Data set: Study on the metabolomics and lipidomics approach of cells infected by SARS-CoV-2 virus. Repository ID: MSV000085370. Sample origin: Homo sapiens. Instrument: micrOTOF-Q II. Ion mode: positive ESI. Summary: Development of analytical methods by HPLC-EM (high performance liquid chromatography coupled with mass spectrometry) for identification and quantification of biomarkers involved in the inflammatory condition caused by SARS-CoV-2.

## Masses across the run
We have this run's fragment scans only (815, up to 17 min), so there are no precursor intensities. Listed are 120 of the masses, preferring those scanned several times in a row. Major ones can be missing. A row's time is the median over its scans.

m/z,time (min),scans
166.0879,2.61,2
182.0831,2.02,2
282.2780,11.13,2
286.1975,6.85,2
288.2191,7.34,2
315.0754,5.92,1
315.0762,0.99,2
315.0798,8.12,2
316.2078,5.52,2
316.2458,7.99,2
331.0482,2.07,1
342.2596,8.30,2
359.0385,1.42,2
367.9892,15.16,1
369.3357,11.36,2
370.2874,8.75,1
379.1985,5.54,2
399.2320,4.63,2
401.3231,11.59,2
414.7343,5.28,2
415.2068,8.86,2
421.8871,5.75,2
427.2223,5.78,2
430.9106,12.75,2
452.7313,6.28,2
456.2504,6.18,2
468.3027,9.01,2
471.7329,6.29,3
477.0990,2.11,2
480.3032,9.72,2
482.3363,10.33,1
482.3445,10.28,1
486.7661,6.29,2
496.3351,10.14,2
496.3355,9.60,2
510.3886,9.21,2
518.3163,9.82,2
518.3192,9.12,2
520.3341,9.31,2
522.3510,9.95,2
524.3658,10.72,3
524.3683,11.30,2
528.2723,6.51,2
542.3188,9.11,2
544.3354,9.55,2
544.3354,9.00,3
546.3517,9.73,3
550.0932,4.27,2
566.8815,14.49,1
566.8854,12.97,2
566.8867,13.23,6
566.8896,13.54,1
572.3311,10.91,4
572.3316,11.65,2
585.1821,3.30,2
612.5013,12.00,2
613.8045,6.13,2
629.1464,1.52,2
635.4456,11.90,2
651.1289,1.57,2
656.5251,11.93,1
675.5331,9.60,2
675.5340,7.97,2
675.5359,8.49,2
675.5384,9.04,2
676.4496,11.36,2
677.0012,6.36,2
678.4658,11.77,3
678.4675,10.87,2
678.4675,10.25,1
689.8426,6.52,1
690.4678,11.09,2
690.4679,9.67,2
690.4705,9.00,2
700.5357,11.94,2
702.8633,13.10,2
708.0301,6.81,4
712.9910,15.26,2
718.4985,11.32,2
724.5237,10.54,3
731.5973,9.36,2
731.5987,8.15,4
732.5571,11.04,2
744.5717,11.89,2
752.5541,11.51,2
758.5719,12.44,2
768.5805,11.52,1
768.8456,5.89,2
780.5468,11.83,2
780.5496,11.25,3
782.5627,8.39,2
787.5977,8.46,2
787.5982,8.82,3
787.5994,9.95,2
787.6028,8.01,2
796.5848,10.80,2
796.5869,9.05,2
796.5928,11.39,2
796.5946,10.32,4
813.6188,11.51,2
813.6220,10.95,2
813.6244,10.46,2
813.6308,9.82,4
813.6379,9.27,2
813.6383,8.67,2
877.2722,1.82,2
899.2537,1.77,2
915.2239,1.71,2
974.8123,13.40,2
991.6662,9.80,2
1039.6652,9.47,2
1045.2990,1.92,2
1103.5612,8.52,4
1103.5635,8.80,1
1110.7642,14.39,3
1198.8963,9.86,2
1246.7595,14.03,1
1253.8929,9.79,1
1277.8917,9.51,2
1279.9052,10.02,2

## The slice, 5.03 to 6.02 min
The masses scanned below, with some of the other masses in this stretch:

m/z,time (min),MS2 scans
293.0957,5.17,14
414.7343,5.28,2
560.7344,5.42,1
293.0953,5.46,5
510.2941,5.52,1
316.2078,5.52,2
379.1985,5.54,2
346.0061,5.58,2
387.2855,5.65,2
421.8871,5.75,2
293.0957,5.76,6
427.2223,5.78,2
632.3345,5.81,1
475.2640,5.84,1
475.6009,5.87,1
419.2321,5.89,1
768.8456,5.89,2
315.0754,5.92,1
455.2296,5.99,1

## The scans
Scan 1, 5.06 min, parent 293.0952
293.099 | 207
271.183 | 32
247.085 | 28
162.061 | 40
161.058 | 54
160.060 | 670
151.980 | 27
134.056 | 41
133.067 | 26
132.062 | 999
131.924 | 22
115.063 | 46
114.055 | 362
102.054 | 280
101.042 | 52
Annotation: EDTA, O=C(O)CN(CCN(CC(=O)O)CC(=O)O)CC(=O)O; C10H16N2O8, [M+H]+. No standard was run. Class: Carboxylic acids and derivatives.
Structure candidates for C10H16N2O8 [M+H]+, most likely first:
  EDTA, O=C(O)CN(CCN(CC(=O)O)CC(=O)O)CC(=O)O (0.94)
  other (0.06)
Assigned peaks:
  m/z 293.099 precursor
  m/z 160.060 C6H10NO4+
  m/z 114.055 C5H8NO2+
  m/z 102.054 C4H8NO2+

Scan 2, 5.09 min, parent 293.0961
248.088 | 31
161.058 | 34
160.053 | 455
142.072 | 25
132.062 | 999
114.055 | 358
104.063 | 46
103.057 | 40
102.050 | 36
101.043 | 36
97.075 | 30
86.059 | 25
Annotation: Tentative composition C10H17N2O8+. A better scan would help confirm this.

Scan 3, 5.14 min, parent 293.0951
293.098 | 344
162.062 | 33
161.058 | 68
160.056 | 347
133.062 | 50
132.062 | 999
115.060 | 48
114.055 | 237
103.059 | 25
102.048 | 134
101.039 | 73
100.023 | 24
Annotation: The ion is C10H17N2O8+. A better scan would help confirm this.

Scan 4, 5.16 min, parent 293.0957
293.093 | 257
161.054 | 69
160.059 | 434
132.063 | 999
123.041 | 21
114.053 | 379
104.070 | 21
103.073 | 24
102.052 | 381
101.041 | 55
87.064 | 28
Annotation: The ion is C10H17N2O8+. A better scan would help confirm this.

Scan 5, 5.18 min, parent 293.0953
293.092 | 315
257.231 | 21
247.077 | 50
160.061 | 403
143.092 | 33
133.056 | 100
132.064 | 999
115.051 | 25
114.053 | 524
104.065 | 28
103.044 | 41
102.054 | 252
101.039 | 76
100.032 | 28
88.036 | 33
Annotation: [M+H]+ of C10H16N2O8, probably EDTA, O=C(O)CN(CCN(CC(=O)O)CC(=O)O)CC(=O)O. A better scan would help confirm this.
Structure candidates for C10H16N2O8 [M+H]+, most likely first:
  EDTA, O=C(O)CN(CCN(CC(=O)O)CC(=O)O)CC(=O)O (0.70)
  O=COCN(CCN(CC(=O)O)CC(=O)O)CC(=O)O (0.04)
  O=CC(O)N(CCN(CC(=O)O)CC(=O)O)CC(=O)O (0.04)
  other (0.22)
Assigned peaks:
  m/z 132.064 C5H10NO3+
  m/z 102.054 C4H8NO2+
  m/z 101.039 C8H5+

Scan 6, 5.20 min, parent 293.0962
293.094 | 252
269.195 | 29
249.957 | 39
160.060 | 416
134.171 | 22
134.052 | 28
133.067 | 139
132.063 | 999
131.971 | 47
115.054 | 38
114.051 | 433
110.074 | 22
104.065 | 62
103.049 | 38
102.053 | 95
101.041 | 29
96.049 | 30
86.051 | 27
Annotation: The ion is C10H17N2O8+. A better scan would help confirm this.

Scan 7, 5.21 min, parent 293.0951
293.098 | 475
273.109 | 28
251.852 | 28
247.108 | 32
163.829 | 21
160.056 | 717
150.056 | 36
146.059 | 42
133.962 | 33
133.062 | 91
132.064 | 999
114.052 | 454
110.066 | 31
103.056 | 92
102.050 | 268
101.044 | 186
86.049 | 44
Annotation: The ion is C10H17N2O8+. A better scan would help confirm this.

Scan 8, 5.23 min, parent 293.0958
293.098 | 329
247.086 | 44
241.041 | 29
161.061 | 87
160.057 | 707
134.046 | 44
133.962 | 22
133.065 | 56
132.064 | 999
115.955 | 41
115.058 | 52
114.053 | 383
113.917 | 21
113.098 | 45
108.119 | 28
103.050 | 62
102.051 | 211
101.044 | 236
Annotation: The ion is C10H17N2O8+. A better scan would help confirm this.

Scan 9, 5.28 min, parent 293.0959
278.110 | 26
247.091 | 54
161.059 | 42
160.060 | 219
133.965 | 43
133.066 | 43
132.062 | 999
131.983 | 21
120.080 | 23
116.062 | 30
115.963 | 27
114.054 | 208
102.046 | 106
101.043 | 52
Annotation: EDTA, O=C(O)CN(CCN(CC(=O)O)CC(=O)O)CC(=O)O; C10H16N2O8, [M+H]+. No standard was run.

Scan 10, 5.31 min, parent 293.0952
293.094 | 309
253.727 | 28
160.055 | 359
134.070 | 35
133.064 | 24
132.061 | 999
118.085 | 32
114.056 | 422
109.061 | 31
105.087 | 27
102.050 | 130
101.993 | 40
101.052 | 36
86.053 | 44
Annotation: The ion is C10H17N2O8+. A better scan would help confirm this. Much of the strong signal is not assigned to this ion.

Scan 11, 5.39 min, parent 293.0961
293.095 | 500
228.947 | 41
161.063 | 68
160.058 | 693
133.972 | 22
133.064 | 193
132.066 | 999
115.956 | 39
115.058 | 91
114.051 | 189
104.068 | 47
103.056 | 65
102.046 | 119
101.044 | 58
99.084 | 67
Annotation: Tentative composition C10H17N2O8+. A better scan would help confirm this.

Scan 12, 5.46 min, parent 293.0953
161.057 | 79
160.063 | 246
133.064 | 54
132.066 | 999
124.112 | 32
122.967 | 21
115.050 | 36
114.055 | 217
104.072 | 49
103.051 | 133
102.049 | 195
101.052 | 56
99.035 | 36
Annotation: Tentative composition C10H17N2O8+. A better scan would help confirm this.

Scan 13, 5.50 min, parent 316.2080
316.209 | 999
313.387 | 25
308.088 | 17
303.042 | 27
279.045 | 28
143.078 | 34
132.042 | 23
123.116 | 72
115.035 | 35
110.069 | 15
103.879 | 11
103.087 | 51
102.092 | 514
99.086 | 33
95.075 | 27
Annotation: Tentative composition C16H30NO5+. A better scan would help confirm this.

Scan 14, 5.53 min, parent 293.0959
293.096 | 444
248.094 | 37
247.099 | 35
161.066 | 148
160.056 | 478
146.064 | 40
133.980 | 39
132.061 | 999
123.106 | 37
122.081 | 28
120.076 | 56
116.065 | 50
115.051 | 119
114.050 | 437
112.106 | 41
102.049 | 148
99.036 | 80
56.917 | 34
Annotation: Tentative composition C10H17N2O8+. A better scan would help confirm this. Much of the strong signal is not assigned to this ion.

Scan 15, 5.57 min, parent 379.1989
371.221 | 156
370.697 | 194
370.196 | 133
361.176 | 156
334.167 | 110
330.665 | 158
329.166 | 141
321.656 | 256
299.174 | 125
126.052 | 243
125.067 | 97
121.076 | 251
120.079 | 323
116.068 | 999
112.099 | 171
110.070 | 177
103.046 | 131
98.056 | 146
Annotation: Tentative composition C23H27N2O3+. Much of the strong signal is not assigned to this ion.

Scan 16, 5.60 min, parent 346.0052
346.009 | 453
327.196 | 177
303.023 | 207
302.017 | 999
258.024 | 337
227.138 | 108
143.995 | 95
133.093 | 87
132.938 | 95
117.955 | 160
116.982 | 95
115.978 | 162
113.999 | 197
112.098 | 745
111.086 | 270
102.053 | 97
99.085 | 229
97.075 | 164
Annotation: Mass differences fit CO2 to 302.017. Fragments with one fitting formula: 102.053 C4H8NO2+, 97.075 C5H9N2+. No confident formula. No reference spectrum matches.

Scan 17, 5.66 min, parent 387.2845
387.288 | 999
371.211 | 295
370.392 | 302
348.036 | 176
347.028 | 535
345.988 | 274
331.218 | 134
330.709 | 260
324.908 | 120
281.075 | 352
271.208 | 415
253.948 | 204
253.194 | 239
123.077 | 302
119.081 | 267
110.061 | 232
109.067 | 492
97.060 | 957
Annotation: Tentative composition C25H39O3+. Much of the strong signal is not assigned to this ion.

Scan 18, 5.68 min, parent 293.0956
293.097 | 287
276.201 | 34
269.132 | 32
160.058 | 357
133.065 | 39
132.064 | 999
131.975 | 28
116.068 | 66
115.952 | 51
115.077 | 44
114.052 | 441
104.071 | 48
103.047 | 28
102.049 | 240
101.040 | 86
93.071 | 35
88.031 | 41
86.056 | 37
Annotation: Tentative composition C10H17N2O8+. This spectrum alone may not be enough to confirm it.

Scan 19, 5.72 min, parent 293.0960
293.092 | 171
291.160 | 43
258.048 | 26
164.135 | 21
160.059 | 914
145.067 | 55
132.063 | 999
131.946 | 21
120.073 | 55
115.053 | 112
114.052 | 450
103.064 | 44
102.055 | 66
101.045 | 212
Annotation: Tentative composition C10H17N2O8+. This spectrum alone may not be enough to confirm it.

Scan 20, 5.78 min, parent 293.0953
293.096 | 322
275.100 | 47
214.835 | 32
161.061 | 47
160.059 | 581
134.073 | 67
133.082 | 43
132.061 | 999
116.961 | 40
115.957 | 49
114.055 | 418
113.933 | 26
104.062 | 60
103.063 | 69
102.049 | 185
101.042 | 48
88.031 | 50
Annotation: Tentative composition C10H17N2O8+. This spectrum alone may not be enough to confirm it.

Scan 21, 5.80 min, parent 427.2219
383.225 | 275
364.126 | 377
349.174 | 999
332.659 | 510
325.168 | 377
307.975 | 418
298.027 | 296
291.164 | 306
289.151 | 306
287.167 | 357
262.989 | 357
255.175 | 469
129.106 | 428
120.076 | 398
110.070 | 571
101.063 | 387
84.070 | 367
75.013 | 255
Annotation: Fragments with one fitting formula: 110.070 C5H8N3+. Possible markers: 110.070 (histidine immonium). No confident formula. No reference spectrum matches.

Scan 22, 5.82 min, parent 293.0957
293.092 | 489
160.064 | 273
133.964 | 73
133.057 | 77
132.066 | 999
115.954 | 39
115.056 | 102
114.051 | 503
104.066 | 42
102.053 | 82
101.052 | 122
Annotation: Tentative composition C10H17N2O8+. A better scan would help confirm this.

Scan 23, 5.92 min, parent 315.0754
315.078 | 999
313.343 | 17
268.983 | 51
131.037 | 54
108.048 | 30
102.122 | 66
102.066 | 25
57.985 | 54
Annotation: Tentative composition C10H16N2NaO8+. Another ion of the same compound would help confirm this.

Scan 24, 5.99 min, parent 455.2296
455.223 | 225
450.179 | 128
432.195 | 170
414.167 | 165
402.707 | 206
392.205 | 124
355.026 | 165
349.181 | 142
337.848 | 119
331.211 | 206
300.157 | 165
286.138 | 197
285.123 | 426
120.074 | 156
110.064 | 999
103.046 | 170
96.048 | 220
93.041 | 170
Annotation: Tentative composition C17H35N4O10+. Much of the strong signal is not assigned to this ion.

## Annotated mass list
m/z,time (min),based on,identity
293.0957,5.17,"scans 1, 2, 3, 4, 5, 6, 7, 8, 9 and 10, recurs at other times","EDTA, C10H16N2O8 [M+H]+, usually a lab contaminant (perhaps background, or a peak's tail)"
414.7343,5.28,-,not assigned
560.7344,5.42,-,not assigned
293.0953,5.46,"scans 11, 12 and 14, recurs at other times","tentatively C10H17N2O8+ (perhaps background, or a peak's tail)"
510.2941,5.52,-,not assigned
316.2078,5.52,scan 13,tentatively C16H30NO5+
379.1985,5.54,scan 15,tentatively C23H27N2O3+ (the spectrum may be mixed)
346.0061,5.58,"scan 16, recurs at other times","not assigned (perhaps background, or a peak's tail)"
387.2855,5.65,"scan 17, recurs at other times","tentatively C25H39O3+ (the spectrum may be mixed) (perhaps background, or a peak's tail)"
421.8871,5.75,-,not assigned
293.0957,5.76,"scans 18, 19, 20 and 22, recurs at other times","tentatively C10H17N2O8+ (perhaps background, or a peak's tail)"
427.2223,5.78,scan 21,not assigned
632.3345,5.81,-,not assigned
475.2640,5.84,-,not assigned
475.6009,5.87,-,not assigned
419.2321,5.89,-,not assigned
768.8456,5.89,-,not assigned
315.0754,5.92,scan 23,tentatively C10H16N2NaO8+
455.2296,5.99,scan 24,tentatively C17H35N4O10+ (the spectrum may be mixed)